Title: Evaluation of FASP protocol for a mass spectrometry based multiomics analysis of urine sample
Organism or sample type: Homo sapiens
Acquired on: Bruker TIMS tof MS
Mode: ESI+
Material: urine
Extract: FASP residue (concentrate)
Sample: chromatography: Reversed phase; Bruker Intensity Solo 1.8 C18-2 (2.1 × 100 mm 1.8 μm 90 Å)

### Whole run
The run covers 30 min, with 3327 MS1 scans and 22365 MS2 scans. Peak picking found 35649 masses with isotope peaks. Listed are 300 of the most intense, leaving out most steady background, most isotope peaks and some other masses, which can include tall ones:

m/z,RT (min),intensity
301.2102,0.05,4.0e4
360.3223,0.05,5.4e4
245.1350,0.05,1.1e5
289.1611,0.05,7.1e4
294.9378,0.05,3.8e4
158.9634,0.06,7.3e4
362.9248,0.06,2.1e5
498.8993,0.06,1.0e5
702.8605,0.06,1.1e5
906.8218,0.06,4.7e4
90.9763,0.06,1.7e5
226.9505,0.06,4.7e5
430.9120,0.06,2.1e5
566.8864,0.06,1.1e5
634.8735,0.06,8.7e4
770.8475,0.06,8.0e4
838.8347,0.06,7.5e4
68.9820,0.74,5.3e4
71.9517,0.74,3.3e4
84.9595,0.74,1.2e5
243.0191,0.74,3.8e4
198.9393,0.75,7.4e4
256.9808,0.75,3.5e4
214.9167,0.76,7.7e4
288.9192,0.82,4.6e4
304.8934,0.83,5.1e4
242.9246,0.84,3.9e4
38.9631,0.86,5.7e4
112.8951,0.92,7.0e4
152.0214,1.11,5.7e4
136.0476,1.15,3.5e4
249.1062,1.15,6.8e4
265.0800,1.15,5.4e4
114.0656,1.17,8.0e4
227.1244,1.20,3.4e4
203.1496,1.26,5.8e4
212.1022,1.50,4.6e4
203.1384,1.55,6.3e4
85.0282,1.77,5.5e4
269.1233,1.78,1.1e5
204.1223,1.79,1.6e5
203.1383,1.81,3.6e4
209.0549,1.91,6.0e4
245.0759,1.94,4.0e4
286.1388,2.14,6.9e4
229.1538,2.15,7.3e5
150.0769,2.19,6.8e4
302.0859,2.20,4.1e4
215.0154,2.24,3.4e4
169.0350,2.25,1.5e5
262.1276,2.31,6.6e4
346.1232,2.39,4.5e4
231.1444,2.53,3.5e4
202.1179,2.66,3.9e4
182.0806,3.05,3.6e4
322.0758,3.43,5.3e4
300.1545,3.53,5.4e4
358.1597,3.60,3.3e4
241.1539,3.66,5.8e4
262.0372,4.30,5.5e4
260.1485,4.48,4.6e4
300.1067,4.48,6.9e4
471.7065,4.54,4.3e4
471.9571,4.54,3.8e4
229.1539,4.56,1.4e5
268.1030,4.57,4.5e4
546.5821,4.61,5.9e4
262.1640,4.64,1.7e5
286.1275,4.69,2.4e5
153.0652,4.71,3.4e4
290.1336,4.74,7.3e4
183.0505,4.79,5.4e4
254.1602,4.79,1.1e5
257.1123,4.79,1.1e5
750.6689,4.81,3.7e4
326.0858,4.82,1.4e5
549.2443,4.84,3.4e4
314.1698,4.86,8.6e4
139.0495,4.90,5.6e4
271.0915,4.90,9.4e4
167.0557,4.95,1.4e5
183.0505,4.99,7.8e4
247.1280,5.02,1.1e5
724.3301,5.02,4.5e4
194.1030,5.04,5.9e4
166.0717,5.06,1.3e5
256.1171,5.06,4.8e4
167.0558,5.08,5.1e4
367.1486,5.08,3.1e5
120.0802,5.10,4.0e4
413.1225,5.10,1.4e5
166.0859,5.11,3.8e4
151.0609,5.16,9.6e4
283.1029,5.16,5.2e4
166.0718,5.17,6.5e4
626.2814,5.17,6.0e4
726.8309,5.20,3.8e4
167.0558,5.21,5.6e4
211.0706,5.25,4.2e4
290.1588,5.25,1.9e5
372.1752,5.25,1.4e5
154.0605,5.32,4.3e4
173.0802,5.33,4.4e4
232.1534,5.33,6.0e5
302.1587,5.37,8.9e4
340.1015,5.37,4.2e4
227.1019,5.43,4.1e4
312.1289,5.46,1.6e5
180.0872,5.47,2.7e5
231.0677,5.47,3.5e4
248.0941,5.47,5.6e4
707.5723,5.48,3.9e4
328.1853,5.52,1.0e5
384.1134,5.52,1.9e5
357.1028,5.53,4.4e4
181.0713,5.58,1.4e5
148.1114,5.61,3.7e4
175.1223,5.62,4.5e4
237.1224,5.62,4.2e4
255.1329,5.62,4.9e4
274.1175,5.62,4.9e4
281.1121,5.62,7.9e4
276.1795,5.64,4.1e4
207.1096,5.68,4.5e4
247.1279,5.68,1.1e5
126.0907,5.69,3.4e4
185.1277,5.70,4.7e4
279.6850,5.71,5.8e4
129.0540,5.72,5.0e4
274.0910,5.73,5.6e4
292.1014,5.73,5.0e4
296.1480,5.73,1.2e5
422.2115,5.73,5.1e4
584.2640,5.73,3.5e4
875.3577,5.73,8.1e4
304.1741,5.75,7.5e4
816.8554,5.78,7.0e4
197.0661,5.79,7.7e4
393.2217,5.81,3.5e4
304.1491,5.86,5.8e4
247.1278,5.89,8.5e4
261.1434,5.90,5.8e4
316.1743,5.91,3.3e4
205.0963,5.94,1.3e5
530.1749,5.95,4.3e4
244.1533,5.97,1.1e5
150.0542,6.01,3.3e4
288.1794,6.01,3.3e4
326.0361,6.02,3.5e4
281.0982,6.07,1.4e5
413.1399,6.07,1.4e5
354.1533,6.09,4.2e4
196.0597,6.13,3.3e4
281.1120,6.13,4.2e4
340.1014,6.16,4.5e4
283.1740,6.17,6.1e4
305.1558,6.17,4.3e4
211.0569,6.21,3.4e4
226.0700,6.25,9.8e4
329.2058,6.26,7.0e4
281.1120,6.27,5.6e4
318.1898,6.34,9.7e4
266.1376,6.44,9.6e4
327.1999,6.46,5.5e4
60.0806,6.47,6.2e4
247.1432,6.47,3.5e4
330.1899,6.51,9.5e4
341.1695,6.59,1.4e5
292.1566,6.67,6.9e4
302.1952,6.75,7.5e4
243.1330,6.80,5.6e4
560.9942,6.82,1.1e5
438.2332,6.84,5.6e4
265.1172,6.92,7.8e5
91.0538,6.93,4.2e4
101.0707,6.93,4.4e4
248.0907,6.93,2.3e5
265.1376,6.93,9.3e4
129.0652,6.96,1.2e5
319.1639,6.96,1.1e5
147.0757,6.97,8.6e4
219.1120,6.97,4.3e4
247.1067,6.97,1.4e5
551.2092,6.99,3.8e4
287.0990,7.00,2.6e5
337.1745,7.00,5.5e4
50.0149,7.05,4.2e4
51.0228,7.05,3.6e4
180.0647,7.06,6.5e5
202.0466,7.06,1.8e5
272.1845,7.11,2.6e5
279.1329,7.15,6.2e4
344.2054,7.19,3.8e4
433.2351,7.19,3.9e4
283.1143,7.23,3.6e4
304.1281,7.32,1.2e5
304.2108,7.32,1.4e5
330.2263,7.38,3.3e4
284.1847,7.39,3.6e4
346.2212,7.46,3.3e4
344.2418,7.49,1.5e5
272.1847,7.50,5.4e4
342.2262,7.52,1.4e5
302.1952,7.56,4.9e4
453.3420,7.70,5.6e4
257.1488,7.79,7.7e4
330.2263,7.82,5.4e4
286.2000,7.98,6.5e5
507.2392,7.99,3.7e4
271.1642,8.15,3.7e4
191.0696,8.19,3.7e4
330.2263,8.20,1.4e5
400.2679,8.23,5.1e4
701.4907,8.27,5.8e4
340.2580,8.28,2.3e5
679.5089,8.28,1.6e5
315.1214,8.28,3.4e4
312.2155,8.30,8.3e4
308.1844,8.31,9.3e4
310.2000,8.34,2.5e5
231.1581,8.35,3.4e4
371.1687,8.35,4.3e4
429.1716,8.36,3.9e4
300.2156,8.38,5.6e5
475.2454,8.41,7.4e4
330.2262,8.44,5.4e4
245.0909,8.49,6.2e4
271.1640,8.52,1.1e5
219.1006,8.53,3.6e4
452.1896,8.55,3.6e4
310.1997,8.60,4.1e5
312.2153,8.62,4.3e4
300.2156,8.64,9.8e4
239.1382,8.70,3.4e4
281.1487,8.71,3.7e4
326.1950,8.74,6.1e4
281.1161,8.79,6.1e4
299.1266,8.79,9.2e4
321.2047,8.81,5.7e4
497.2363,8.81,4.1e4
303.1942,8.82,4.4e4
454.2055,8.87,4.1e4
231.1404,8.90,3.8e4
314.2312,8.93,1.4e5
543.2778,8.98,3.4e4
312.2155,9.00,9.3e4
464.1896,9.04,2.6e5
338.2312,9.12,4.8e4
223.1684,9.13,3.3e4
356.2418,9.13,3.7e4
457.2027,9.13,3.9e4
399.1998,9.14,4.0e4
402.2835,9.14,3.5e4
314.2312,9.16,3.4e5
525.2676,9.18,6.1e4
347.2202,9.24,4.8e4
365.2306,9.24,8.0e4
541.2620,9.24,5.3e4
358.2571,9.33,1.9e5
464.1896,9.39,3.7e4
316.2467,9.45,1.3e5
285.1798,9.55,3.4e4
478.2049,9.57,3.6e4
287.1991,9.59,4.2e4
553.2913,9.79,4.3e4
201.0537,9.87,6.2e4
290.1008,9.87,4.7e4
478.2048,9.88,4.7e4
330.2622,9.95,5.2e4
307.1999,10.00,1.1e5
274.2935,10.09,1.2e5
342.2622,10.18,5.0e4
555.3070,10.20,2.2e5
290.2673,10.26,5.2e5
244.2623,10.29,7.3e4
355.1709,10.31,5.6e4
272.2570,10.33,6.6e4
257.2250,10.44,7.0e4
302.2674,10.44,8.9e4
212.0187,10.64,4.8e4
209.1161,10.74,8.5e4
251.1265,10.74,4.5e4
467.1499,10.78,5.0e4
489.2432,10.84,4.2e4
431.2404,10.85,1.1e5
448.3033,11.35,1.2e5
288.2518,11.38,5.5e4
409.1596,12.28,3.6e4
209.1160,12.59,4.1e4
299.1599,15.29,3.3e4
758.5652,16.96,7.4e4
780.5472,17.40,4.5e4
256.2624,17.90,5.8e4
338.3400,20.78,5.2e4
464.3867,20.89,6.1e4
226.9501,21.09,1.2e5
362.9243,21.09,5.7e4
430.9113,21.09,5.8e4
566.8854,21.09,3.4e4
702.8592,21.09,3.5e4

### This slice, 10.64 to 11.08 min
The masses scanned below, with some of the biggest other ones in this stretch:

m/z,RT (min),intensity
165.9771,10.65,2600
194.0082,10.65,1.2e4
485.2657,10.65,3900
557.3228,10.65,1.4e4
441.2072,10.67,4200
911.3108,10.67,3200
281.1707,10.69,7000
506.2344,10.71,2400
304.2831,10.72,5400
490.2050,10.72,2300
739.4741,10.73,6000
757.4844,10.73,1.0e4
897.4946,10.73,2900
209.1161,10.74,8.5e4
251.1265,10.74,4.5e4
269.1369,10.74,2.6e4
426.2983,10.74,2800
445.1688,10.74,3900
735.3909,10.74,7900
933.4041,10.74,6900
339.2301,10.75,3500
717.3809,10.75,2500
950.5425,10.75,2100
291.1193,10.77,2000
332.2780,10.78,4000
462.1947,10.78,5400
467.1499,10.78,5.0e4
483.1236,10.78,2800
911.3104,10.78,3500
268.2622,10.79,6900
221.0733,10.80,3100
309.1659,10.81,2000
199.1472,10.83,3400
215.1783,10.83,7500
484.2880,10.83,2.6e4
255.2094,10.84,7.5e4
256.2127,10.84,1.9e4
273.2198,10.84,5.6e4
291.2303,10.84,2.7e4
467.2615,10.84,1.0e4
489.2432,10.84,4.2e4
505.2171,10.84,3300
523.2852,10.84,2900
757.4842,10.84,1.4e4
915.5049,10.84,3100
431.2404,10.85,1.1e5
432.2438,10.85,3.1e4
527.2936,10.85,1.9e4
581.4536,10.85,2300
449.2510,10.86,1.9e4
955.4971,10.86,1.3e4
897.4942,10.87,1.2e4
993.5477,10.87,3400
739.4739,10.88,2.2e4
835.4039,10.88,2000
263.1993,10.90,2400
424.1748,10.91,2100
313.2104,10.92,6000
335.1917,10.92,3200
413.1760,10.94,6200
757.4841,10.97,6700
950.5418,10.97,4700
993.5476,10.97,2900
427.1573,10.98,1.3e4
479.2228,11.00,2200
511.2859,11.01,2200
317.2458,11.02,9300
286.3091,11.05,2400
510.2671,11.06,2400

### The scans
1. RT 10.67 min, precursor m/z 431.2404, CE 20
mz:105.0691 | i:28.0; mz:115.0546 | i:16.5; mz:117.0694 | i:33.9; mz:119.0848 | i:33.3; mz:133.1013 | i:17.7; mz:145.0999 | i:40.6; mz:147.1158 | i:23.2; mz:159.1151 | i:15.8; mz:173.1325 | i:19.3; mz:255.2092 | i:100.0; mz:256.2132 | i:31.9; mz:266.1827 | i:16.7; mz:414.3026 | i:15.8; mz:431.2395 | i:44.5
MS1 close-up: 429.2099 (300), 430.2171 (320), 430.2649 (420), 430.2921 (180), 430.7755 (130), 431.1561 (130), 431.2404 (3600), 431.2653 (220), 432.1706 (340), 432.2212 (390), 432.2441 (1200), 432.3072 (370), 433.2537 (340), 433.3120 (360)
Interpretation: Best ion formula, uncertain: C25H35O6+. Estimated probability 0.80.
Peak formulas, by exact mass: 431.2395 = precursor | 255.2092 = C19H27+ loss of C6H8O6 | 173.1325 = C13H17+ | 147.1158 = C11H15+ | 145.0999 = C11H13+ | 133.1013 = C10H13+ | 119.0848 = C9H11+ | 117.0694 = C9H9+ | 115.0546 = C9H7+ | 105.0691 = C8H9+

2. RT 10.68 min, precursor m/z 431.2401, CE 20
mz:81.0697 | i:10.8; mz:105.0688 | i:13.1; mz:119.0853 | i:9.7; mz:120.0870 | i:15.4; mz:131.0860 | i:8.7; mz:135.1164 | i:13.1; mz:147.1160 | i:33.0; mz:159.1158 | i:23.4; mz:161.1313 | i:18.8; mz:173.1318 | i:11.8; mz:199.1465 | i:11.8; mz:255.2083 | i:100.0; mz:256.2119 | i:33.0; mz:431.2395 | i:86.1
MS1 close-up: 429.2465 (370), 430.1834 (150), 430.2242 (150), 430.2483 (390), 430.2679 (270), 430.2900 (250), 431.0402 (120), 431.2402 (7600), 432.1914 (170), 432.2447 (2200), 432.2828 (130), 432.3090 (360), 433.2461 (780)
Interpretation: Best ion formula, uncertain: C25H35O6+. A better scan would help confirm this.

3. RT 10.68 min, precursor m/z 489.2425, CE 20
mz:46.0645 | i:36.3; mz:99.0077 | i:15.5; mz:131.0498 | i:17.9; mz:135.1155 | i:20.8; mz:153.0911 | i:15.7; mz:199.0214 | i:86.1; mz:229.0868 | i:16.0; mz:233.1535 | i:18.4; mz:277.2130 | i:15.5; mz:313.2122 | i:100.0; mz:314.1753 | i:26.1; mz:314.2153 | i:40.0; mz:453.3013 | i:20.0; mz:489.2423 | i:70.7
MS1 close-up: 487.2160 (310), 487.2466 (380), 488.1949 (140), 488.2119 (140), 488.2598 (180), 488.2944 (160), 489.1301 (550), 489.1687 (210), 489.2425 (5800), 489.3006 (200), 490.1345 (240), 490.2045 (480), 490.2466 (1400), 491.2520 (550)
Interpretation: Tentatively Androsterone glucuronide, CC12CCC3C(CCC4CC(OC5OC(C(=O)O)C(O)C(O)C5O)CCC43C)C1CCC2=O or a related isomer (C25H38O8, [M+Na]+). Estimated probability 0.62.
Peak formulas, by exact mass: 489.2423 = precursor | 313.2122 = C19H30NaO2+ loss of C6H8O6 | 277.2130 = C16H30NaO2+ | 233.1535 = C15H21O2+ | 199.0214 = C6H8NaO6+ | 153.0911 = C9H13O2+ | 135.1155 = C10H15+ | 99.0077 = C4H3O3+

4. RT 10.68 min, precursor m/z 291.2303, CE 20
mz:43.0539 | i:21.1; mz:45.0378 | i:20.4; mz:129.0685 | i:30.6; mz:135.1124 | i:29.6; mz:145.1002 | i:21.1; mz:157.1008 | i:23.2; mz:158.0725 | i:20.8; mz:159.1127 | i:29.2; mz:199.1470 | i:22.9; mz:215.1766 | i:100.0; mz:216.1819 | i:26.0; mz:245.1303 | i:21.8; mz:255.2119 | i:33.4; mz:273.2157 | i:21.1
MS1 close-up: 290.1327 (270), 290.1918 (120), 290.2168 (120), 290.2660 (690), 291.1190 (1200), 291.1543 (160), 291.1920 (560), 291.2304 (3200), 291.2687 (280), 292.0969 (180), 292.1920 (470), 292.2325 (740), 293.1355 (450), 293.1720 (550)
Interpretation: Ion formula C19H31O2+; adduct and structure open. Some main peaks are unassigned, so the spectrum may be mixed.

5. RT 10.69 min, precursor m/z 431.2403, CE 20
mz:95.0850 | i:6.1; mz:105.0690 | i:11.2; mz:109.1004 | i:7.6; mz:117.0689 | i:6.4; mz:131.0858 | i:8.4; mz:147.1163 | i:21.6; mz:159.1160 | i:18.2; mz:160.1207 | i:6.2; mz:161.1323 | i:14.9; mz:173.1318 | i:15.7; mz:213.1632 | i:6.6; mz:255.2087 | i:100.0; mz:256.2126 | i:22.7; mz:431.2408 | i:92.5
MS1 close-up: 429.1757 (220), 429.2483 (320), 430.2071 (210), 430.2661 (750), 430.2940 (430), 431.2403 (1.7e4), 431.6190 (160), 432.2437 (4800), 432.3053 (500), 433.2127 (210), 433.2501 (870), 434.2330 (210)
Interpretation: Ion formula C25H35O6+; adduct and structure open.

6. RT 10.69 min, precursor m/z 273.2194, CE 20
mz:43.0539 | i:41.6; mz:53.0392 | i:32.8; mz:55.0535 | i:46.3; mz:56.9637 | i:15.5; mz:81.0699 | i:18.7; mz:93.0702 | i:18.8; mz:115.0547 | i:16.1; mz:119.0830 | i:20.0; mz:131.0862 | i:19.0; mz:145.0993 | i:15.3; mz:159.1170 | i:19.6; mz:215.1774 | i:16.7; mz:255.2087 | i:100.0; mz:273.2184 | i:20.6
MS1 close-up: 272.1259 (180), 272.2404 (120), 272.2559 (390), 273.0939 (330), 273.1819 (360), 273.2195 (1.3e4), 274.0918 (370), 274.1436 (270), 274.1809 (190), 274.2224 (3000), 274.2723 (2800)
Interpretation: Appears at about the same time as scan 4, and the two masses fit one molecule, C19H30O2, as [M+H]+ there and [M+H-H2O]+ here. So this ion is probably C19H29O+.
Peak formulas, by exact mass: 273.2184 = precursor | 159.1170 = C12H15+ loss of C7H14O | 115.0547 = C9H7+ loss of C10H22O | 93.0702 = C7H9+ loss of C12H20O | 81.0699 = C6H9+ loss of C13H20O | 55.0535 = C4H7+ | 53.0392 = C4H5+ | 43.0539 = C3H7+

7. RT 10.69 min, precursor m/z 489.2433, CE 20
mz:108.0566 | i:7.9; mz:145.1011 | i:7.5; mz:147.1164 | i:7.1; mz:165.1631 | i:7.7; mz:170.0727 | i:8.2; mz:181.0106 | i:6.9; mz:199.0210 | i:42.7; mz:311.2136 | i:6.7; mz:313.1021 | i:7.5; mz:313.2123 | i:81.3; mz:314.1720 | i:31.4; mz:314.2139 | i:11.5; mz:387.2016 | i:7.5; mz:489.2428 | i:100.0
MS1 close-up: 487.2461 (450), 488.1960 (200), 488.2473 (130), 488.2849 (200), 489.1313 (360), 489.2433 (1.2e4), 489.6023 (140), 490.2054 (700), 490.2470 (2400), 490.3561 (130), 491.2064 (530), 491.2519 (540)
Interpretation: Tentatively Androsterone glucuronide, CC12CCC3C(CCC4CC(OC5OC(C(=O)O)C(O)C(O)C5O)CCC43C)C1CCC2=O or a related isomer (C25H38O8, [M+Na]+). Estimated probability 0.62.
Peak formulas, by exact mass: 489.2428 = precursor | 314.1720 = C16H26O6+• | 313.2123 = C19H30NaO2+ loss of C6H8O6 | 199.0210 = C6H8NaO6+ | 181.0106 = C6H6NaO5+ | 170.0727 = C12H10O+• | 165.1631 = C12H21+ | 147.1164 = C11H15+ | 145.1011 = C11H13+

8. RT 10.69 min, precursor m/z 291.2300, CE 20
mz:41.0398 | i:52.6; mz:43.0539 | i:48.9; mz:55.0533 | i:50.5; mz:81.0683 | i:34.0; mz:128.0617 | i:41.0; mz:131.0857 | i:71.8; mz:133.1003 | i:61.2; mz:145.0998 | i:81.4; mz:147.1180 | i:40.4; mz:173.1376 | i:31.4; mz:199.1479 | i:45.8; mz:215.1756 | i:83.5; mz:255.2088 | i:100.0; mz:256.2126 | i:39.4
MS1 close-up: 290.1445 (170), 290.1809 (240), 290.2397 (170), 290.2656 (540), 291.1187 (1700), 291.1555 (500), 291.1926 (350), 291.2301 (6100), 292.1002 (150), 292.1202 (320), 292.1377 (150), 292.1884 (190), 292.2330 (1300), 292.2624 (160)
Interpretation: Ion formula C19H31O2+; adduct and structure open.

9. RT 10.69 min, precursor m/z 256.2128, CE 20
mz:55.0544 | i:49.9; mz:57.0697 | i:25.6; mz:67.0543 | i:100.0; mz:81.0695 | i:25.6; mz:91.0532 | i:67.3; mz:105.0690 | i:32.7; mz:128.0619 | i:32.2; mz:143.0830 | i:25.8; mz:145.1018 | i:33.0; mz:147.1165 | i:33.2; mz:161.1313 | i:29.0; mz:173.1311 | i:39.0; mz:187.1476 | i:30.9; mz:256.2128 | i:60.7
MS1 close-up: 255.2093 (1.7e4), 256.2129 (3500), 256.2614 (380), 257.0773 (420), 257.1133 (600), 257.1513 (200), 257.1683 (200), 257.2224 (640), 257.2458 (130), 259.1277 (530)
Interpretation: Small ions: 55.0544 C4H7+. No formula scored well. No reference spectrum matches.

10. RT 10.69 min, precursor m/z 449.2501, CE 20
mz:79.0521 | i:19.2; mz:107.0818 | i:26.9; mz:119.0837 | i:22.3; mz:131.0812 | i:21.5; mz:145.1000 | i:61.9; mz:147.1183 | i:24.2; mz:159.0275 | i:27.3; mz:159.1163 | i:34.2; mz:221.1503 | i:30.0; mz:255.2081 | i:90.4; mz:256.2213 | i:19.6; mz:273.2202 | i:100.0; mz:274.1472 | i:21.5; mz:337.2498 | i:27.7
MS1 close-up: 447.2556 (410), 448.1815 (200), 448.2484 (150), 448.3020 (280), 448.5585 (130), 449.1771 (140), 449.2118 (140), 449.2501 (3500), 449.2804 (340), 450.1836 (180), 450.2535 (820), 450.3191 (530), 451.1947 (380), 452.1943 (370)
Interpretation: Best ion formula, uncertain: C25H37O7+. A better scan would help confirm this.

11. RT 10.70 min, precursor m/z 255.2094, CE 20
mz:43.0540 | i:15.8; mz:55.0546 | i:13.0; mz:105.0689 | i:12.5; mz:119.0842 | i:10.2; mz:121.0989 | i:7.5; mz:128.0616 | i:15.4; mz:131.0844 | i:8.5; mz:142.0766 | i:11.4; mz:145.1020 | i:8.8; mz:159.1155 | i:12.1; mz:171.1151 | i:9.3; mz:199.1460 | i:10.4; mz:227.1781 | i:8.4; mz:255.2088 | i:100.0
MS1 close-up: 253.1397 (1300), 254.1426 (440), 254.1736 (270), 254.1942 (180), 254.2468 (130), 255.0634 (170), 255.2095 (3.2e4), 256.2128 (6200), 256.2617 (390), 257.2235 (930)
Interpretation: Elutes with scan 1, whose fragments include this mass, so it may be a piece broken off in the ion source. Going by this scan only: Best ion formula, uncertain: C19H27+. Estimated probability 0.59.
Peak formulas, by exact mass: 255.2088 = precursor | 227.1781 = C17H23+ loss of C2H4 | 159.1155 = C12H15+ loss of C7H12 | 142.0766 = C11H10+• | 131.0844 = C10H11+ loss of C9H16 | 128.0616 = C10H8+• | 119.0842 = C9H11+ loss of C10H16 | 105.0689 = C8H9+ loss of C11H18 | 55.0546 = C4H7+ | 43.0540 = C3H7+

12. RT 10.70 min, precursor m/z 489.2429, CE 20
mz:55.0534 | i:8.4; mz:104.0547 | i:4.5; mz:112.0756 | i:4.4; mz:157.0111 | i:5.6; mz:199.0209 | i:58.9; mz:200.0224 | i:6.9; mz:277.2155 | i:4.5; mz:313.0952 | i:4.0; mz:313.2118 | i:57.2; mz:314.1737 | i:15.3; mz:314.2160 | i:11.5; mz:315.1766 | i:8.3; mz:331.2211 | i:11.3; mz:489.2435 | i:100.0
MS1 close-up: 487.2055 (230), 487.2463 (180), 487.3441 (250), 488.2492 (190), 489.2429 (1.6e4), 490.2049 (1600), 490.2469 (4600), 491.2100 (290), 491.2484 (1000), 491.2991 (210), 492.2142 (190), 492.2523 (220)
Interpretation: Tentatively Androsterone glucuronide, CC12CCC3C(CCC4CC(OC5OC(C(=O)O)C(O)C(O)C5O)CCC43C)C1CCC2=O or a related isomer (C25H38O8, [M+Na]+). Estimated probability 0.52.
Possible structures for C25H38O8 [M+Na]+ (probability): Androsterone glucuronide, CC12CCC3C(CCC4CC(OC5OC(C(=O)O)C(O)C(O)C5O)CCC43C)C1CCC2=O, p=0.32 | none of these, p=0.68
Peak formulas, by exact mass: 489.2435 = precursor | 315.1766 = C14H28NaO6+ loss of C11H10O2 | 313.2118 = C19H30NaO2+ loss of C6H8O6 | 277.2155 = C18H29O2+ | 199.0209 = C6H8NaO6+ | 55.0534 = C4H7+

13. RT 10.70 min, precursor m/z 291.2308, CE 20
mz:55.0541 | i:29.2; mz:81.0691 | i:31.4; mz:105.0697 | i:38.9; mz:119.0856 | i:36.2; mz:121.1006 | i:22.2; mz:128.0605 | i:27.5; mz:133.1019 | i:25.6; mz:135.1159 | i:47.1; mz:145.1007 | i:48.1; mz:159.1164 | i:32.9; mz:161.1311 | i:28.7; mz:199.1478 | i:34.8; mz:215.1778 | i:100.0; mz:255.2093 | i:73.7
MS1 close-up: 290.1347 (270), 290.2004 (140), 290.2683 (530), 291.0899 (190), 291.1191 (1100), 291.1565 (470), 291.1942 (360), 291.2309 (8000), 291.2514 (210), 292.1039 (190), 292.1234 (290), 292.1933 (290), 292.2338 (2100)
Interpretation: C19H31O2+; most likely C19H30O2 as [M+H]+. No structure assigned. Estimated probability 0.85. Class: Steroids and steroid derivatives.
Possible structures for C19H30O2 [M+H]+ (probability): Androsterone, CC12CCC3C(CCC4CC(O)CCC43C)C1CCC2=O, p=0.23 | CC12CC(=O)CC1CCC1C2CCC2(C)C1CCC2(C)O, p=0.12 | CC12CCC(O)CC1CCC1C3CCC(=O)CC3CCC12, p=0.11 | CC1(O)CCC2C(CCC3C2CCC2(C)C(=O)CCC32)C1, p=0.10 | 3-Hydroxyandrostan-16-one, CC12CCC3C(CCC4CC(O)CCC43C)C1CC(=O)C2, p=0.09 | none of these, p=0.35
Peak formulas, by exact mass: 255.2093 = C19H27+ loss of 2 H2O | 215.1778 = C16H23+ loss of C3H8O2 | 161.1311 = C12H17+ loss of C7H14O2 | 159.1164 = C12H15+ loss of C7H16O2 | 145.1007 = C11H13+ loss of C8H18O2 | 135.1159 = C10H15+ loss of C9H16O2 | 121.1006 = C9H13+ loss of C10H18O2 | 119.0856 = C9H11+ loss of C10H20O2 | 105.0697 = C8H9+ loss of C11H22O2 | 81.0691 = C6H9+ | 55.0541 = C4H7+

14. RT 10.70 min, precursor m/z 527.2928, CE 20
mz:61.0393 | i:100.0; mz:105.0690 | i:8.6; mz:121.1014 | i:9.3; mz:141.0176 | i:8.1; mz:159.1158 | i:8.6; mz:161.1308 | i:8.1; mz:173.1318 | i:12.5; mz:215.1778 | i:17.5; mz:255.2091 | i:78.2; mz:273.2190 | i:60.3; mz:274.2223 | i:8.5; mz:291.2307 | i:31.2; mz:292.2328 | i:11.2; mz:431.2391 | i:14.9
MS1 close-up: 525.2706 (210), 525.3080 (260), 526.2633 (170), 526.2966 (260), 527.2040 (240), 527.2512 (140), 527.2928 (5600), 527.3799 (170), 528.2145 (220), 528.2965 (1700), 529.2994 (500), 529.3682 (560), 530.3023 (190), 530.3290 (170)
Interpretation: Small ions: 173.1318 C13H17+, 159.1158 C12H15+, 141.0176 C6H5O4+, 105.0690 C8H9+. No formula scored well. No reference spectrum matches.

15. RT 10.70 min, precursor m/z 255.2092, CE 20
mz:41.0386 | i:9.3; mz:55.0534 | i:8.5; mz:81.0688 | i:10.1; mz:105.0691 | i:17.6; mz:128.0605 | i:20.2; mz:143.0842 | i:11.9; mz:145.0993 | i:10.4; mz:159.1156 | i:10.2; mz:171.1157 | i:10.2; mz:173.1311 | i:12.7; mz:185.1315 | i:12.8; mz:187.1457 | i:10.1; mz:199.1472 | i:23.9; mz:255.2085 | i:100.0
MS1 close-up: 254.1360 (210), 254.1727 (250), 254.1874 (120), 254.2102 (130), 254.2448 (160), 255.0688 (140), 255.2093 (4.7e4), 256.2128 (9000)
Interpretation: Elutes with scan 1, whose fragments include this mass, so it may be a piece broken off in the ion source. Without that clue: Best ion formula, uncertain: C19H27+. Estimated probability 0.57.
Peak formulas, by exact mass: 255.2085 = precursor | 199.1472 = C15H19+ loss of C4H8 | 185.1315 = C14H17+ loss of C5H10 | 173.1311 = C13H17+ loss of C6H10 | 171.1157 = C13H15+ loss of C6H12 | 159.1156 = C12H15+ loss of C7H12 | 143.0842 = C11H11+ loss of C8H16 | 105.0691 = C8H9+ loss of C11H18 | 81.0688 = C6H9+ loss of C13H18 | 55.0534 = C4H7+ | 41.0386 = C3H5+

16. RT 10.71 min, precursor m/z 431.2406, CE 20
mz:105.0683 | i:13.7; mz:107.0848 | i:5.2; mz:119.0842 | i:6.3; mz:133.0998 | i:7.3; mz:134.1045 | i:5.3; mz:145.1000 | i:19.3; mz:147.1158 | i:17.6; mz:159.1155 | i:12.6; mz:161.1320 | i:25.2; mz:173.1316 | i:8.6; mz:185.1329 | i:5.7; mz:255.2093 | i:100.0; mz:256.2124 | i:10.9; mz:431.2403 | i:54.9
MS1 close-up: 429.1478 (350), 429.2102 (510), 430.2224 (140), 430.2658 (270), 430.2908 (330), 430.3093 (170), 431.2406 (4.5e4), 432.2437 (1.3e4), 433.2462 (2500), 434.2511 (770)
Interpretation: Comes out with scan 10, and the two masses fit one molecule, C25H36O7, as [M+H]+ there and [M+H-H2O]+ here. Without that clue: [M+H-2H2O]+ of C25H38O8; probably Androsterone glucuronide, CC12CCC3C(CCC4CC(OC5OC(C(=O)O)C(O)C(O)C5O)CCC43C)C1CCC2=O or a near isomer. Estimated probability 0.80. Class: Steroids and steroid derivatives.
Peak formulas, by exact mass: 431.2403 = precursor | 255.2093 = C19H27+ loss of C6H8O6 | 173.1316 = C13H17+ | 161.1320 = C12H17+ | 159.1155 = C12H15+ | 147.1158 = C11H15+ | 145.1000 = C11H13+ | 133.0998 = C10H13+ | 119.0842 = C9H11+ | 107.0848 = C8H11+

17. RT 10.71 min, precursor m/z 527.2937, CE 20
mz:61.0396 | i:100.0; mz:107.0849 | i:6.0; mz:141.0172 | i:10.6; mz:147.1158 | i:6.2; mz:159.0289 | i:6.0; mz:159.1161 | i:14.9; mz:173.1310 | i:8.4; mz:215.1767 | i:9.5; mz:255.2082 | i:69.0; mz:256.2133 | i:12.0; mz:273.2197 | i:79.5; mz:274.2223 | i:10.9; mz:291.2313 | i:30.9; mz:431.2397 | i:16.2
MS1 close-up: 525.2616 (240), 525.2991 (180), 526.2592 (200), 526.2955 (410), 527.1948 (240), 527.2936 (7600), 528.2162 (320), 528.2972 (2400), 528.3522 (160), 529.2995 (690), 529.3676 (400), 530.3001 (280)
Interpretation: Small ions: 159.1161 C12H15+, 147.1158 C11H15+, 107.0849 C8H11+. No formula scored well. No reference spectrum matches.

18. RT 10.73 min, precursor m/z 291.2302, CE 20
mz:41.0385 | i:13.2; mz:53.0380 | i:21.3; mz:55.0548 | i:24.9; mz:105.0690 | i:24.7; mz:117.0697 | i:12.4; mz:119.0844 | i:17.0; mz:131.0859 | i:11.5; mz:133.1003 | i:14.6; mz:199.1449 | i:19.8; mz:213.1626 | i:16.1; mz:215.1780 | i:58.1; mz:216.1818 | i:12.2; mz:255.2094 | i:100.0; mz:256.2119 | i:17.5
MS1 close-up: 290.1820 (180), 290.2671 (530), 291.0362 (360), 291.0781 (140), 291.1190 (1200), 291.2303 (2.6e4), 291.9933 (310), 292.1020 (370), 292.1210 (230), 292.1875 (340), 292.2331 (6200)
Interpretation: Ion formula C19H31O2+; adduct and structure open. Estimated probability 1.00. Class: Steroids and steroid derivatives.
Peak formulas, by exact mass: 255.2094 = C19H27+ loss of 2 H2O | 215.1780 = C16H23+ loss of C3H8O2 | 213.1626 = C16H21+ | 133.1003 = C10H13+ loss of C9H18O2 | 131.0859 = C10H11+ loss of C9H20O2 | 119.0844 = C9H11+ loss of C10H20O2 | 117.0697 = C9H9+ loss of C10H22O2 | 105.0690 = C8H9+ loss of C11H22O2 | 55.0548 = C4H7+ | 53.0380 = C4H5+ | 41.0385 = C3H5+

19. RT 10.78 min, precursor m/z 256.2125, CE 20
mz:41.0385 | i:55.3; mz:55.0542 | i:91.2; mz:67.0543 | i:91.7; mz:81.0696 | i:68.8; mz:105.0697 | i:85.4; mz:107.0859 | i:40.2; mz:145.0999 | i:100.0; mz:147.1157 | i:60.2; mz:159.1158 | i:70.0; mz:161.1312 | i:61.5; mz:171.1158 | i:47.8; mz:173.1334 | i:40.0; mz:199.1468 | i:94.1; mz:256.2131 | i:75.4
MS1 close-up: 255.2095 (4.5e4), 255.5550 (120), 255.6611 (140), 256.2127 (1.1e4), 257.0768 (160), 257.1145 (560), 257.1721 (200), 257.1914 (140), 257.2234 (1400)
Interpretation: Small ions: 55.0542 C4H7+, 41.0385 C3H5+. No formula scored well. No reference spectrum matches.

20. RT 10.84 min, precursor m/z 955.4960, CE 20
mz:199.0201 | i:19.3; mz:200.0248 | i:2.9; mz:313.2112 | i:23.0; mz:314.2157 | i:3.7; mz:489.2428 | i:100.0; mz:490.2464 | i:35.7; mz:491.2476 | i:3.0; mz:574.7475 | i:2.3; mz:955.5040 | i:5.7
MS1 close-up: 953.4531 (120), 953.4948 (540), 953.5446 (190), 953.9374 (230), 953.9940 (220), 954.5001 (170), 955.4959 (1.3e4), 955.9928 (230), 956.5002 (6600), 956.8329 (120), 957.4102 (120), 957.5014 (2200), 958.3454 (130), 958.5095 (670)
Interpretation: Appears at about the same time as scan 16, and the two masses fit one molecule, C25H38O8, as [M+H-2H2O]+ there and [2M+Na]+ here. So this ion is probably C50H76NaO16+.
Peak formulas, by exact mass: 955.5040 = precursor | 489.2428 = C25H38NaO8+ | 199.0201 = C6H8NaO6+

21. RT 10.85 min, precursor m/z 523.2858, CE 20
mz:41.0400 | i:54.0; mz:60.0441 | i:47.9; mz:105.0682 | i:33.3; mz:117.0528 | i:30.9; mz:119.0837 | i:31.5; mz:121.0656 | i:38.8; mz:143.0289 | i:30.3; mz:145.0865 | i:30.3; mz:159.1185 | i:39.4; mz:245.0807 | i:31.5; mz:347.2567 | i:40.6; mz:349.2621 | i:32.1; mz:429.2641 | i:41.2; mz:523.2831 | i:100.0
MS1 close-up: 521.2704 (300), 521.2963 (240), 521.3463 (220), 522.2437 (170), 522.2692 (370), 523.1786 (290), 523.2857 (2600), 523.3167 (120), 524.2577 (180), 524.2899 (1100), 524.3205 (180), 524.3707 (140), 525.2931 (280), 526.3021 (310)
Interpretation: Best ion formula, uncertain: C26H44NaO9+. A better scan would help confirm this.

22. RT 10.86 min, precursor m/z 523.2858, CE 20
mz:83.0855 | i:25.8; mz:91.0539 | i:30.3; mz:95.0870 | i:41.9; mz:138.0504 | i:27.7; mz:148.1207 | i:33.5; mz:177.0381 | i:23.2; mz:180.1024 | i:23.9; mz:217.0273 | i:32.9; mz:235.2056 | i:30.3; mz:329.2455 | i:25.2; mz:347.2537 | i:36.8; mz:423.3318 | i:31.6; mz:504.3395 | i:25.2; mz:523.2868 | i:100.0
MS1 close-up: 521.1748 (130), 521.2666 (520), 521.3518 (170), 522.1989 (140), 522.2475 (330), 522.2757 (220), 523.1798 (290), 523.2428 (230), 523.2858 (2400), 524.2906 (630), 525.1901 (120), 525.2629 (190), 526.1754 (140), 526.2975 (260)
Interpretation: Best ion formula, uncertain: C26H44NaO9+.

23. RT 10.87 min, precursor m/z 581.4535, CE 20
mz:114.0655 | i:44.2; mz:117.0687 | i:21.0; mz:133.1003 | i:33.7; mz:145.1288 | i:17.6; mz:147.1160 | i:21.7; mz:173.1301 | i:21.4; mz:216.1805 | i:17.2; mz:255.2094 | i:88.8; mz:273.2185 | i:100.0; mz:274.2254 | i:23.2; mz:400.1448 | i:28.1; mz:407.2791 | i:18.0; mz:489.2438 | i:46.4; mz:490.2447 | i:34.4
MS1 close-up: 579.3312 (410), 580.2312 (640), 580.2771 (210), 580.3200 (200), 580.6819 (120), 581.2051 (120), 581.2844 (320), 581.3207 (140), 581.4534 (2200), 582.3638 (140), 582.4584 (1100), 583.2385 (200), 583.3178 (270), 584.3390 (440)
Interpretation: Elutes with scan 13, and the two masses fit one molecule, C19H30O2, as [M+H]+ there and [2M+H]+ here. From this scan alone: Small ions: 147.1160 C11H15+, 133.1003 C10H13+, 114.0655 C4H8N3O+. No formula scored well. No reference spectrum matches.

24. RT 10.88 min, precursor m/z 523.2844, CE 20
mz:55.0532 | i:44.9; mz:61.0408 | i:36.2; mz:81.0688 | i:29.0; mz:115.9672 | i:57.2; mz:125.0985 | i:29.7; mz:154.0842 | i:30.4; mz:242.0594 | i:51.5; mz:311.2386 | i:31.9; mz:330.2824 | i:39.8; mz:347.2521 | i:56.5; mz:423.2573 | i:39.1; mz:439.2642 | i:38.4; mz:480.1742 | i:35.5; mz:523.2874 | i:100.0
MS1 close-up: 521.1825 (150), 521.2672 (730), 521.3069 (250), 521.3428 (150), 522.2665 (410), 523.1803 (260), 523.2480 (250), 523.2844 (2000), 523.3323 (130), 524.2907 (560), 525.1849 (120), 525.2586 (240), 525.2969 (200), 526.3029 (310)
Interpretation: Best ion formula, uncertain: C26H44NaO9+. A better scan would help confirm this.

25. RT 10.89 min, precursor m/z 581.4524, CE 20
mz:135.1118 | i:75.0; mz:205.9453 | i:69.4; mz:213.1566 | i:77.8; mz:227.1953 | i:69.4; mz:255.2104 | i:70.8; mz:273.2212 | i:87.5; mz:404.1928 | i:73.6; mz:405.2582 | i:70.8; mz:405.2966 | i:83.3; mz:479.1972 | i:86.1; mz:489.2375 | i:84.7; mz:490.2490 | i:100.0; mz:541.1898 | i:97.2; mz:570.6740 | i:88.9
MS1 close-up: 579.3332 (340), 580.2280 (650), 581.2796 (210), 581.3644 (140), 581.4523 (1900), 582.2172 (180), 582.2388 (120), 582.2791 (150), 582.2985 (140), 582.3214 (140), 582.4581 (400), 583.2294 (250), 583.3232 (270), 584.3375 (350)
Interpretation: Comes out with scan 13, and the two masses fit one molecule, C19H30O2, as [M+H]+ there and [2M+H]+ here. Without that clue: Small ions: 135.1118 C5H15N2O2+. No formula scored well. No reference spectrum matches.

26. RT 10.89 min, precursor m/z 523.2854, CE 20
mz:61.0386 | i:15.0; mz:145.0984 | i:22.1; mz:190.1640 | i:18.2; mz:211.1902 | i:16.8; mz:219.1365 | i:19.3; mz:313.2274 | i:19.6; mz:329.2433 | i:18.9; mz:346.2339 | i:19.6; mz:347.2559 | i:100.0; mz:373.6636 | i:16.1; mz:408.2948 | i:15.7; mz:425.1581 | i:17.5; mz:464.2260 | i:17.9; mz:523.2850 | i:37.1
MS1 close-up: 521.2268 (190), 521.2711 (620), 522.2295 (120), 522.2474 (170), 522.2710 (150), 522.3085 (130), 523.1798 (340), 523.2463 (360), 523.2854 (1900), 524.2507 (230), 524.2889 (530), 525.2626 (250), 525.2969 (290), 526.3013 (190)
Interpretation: Best ion formula, uncertain: C26H44NaO9+. Estimated probability 0.70.
Peak formulas, by exact mass: 523.2850 = precursor | 347.2559 = C22H35O3+ loss of C4H9NaO6 | 329.2433 = C20H34NaO2+ loss of C6H10O7 | 219.1365 = C14H19O2+

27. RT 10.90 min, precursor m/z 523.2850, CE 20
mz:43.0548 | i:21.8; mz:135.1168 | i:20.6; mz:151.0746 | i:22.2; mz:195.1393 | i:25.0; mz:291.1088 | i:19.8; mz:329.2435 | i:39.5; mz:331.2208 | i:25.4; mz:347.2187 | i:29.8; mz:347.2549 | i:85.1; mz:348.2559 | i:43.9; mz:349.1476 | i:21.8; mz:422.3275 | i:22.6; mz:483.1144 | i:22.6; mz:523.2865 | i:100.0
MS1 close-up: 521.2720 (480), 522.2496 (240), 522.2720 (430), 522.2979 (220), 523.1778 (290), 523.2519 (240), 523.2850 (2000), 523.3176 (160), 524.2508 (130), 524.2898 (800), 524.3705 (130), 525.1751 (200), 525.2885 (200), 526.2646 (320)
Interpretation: Best ion formula, uncertain: C26H44NaO9+. A better scan would help confirm this.

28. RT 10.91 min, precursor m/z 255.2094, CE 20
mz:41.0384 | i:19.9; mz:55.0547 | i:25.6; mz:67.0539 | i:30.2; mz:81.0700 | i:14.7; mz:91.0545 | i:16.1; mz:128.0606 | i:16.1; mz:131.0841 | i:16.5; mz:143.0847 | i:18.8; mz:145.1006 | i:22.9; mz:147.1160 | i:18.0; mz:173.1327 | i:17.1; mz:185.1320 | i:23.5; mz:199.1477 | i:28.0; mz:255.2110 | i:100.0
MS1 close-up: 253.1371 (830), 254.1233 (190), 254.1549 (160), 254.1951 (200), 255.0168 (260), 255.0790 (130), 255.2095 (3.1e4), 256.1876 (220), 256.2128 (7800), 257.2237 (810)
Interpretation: This mass peaks at the same time as that of scan 16, which has this ion among its fragments, so it may be a piece formed before the scan. Going by this scan only: C19H27+; most likely C19H28O as [M+H-H2O]+. No structure assigned. This ion alone may not settle the call. Estimated probability 0.73.
Peak formulas, by exact mass: 255.2110 = precursor | 199.1477 = C15H19+ loss of C4H8 | 185.1320 = C14H17+ loss of C5H10 | 173.1327 = C13H17+ loss of C6H10 | 147.1160 = C11H15+ loss of C8H12 | 145.1006 = C11H13+ loss of C8H14 | 143.0847 = C11H11+ loss of C8H16 | 131.0841 = C10H11+ loss of C9H16 | 128.0606 = C10H8+• | 91.0545 = C7H7+ loss of C12H20 | 81.0700 = C6H9+ loss of C13H18 | 67.0539 = C5H7+ loss of C14H20 | 55.0547 = C4H7+ | 41.0384 = C3H5+

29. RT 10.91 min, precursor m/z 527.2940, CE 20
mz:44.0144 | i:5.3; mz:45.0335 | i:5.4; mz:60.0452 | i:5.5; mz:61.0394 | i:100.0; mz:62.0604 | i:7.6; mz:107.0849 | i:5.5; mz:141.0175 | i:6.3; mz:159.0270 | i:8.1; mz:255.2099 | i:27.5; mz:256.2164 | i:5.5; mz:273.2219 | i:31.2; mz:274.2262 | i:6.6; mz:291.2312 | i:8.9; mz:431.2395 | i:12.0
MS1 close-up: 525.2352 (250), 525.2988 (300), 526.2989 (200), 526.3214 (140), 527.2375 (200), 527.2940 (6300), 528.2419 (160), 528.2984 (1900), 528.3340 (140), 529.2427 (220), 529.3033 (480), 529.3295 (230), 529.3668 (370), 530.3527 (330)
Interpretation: Small ions: 107.0849 C8H11+, 45.0335 C2H5O+. No formula scored well. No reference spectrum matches.

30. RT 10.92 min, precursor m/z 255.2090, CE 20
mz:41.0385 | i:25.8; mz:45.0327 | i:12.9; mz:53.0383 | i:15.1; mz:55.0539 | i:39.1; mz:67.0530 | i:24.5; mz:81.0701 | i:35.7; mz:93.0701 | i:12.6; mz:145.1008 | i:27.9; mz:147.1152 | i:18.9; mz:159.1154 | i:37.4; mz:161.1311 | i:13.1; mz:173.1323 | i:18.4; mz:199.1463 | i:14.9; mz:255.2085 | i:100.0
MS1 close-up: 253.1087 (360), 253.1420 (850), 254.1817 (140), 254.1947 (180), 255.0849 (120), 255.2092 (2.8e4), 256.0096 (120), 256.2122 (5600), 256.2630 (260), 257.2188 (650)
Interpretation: This mass peaks at the same time as that of scan 16, which has this ion among its fragments, so it may be a piece formed before the scan. Without that clue: C19H27+; most likely C19H28O as [M+H-H2O]+. No structure assigned. This ion alone may not settle the call. Estimated probability 0.74.
Peak formulas, by exact mass: 255.2085 = precursor | 173.1323 = C13H17+ loss of C6H10 | 161.1311 = C12H17+ loss of C7H10 | 159.1154 = C12H15+ loss of C7H12 | 145.1008 = C11H13+ loss of C8H14 | 93.0701 = C7H9+ loss of C12H18 | 81.0701 = C6H9+ loss of C13H18 | 67.0530 = C5H7+ loss of C14H20 | 55.0539 = C4H7+ | 53.0383 = C4H5+ | 41.0385 = C3H5+

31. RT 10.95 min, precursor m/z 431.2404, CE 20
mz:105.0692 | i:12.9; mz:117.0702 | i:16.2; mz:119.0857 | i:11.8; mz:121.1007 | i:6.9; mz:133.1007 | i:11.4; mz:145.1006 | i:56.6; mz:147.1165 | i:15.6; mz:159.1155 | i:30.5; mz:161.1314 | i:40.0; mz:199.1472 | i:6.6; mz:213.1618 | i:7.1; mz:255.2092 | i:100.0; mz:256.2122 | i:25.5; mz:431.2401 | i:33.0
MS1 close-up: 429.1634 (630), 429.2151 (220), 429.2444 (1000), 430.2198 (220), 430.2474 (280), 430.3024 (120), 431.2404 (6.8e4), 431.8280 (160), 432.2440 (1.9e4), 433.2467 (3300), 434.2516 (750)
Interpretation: This mass peaks at the same time as that of scan 10, and together they fit one molecule, C25H36O7, as [M+H]+ there and [M+H-H2O]+ here. So this ion is probably C25H35O6+.
Peak formulas, by exact mass: 431.2401 = precursor | 255.2092 = C19H27+ loss of C6H8O6 | 199.1472 = C15H19+ | 161.1314 = C12H17+ | 159.1155 = C12H15+ | 147.1165 = C11H15+ | 145.1006 = C11H13+ | 133.1007 = C10H13+ | 121.1007 = C9H13+ | 119.0857 = C9H11+ | 117.0702 = C9H9+ | 105.0692 = C8H9+

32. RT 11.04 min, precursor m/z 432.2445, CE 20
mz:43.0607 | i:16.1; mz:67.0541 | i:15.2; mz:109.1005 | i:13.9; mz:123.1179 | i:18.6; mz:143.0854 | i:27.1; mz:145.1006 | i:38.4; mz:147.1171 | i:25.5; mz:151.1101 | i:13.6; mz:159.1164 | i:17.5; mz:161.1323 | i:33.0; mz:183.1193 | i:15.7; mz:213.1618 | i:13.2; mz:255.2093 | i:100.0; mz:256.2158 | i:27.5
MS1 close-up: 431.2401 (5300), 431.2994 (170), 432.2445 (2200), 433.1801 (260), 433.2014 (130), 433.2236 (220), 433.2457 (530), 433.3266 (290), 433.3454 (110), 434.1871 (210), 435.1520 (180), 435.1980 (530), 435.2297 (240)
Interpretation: [M+H-2H2O]+ of C25H38O8; probably Androsterone glucuronide, CC12CCC3C(CCC4CC(OC5OC(C(=O)O)C(O)C(O)C5O)CCC43C)C1CCC2=O or a near isomer. Estimated probability 0.70. Class: Steroids and steroid derivatives. What was isolated is the M+1 isotope of that ion.

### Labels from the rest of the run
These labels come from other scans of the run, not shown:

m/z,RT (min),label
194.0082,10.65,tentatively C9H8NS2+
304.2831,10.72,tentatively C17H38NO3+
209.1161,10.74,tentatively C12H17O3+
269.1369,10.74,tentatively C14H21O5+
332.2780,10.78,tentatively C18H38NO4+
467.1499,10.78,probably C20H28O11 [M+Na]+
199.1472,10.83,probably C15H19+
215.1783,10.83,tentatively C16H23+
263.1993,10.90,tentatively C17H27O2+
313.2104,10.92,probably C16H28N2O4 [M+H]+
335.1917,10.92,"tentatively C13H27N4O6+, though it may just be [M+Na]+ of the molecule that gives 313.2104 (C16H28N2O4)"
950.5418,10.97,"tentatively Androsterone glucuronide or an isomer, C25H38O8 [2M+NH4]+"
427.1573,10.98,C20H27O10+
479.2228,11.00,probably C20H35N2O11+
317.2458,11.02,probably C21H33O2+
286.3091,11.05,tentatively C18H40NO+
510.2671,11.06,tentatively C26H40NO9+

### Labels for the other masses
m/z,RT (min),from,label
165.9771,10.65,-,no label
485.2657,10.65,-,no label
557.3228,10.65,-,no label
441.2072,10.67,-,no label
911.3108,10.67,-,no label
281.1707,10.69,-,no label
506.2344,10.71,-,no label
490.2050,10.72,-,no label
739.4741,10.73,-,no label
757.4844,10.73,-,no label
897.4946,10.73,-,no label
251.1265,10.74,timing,probably [M+H-H2O]+ of the molecule that gives 269.1369 (tentatively C14H20O5)
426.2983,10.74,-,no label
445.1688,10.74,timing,probably [M+H]+ of the molecule that gives 467.1499 (C20H28O11)
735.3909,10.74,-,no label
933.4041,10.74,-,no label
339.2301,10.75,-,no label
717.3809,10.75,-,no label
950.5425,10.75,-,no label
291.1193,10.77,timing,probably [M+Na]+ of the molecule that gives 269.1369 (tentatively C14H20O5)
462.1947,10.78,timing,probably [M+NH4]+ of the molecule that gives 467.1499 (C20H28O11)
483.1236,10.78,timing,probably [M+K]+ of the molecule that gives 467.1499 (C20H28O11)
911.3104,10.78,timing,probably [2M+Na]+ of the molecule that gives 467.1499 (C20H28O11)
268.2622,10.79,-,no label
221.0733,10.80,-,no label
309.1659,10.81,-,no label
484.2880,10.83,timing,probably [M+NH4]+ of the molecule that gives 431.2404 (likely Androsterone glucuronide or an isomer)
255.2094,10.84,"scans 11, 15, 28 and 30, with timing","C19H27+, probably an in-source fragment of the molecule that gives 431.2404 (likely Androsterone glucuronide or an isomer)"
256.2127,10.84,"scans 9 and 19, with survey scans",probably an isotope peak of 255.2094
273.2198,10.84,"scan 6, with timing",probably [M+H-H2O]+ of the molecule that gives 291.2303 (C19H30O2)
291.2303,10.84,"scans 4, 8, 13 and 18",probably C19H30O2 [M+H]+
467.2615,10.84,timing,probably [M+H]+ of the molecule that gives 431.2404 (likely Androsterone glucuronide or an isomer)
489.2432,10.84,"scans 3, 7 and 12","tentatively Androsterone glucuronide or an isomer, C25H38O8 [M+Na]+"
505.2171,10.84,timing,probably [M+K]+ of the molecule that gives 431.2404 (likely Androsterone glucuronide or an isomer)
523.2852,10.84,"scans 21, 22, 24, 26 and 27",tentatively C26H44NaO9+
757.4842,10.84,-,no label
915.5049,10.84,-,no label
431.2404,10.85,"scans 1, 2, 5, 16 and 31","likely Androsterone glucuronide or an isomer, C25H38O8 [M+H-2H2O]+"
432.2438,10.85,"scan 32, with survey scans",probably an isotope peak of 431.2404
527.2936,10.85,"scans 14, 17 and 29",no label
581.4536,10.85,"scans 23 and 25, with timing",probably [2M+H]+ of the molecule that gives 291.2303 (C19H30O2)
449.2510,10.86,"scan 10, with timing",probably [M+H-H2O]+ of the molecule that gives 431.2404 (likely Androsterone glucuronide or an isomer)
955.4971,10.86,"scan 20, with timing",probably [2M+Na]+ of the molecule that gives 431.2404 (likely Androsterone glucuronide or an isomer)
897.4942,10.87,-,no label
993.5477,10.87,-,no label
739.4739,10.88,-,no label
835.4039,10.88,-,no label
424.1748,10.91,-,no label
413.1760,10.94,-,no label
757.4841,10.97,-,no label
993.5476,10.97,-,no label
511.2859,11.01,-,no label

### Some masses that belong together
- At 10.74 min, 3 masses probably come from one molecule, C14H20O5: 269.1369 [M+H]+, 291.1193 [M+Na]+ and 251.1265 [M+H-H2O]+.
- At 10.78 min, 5 masses probably come from one molecule, C20H28O11: 467.1499 [M+Na]+, 445.1688 [M+H]+, 462.1947 [M+NH4]+, 483.1236 [M+K]+ and 911.3104 [2M+Na]+.
- At 10.84 min, 3 masses probably come from one molecule, C19H30O2: 291.2303 [M+H]+, 273.2198 [M+H-H2O]+ and 581.4536 [2M+H]+.
- At 10.85 min, 7 masses probably come from one molecule, likely Androsterone glucuronide or an isomer (C25H38O8): 431.2404 [M+H-2H2O]+, 467.2615 [M+H]+, 484.2880 [M+NH4]+, 505.2171 [M+K]+, 449.2510 [M+H-H2O]+, 955.4971 [2M+Na]+ and 255.2094 fragment.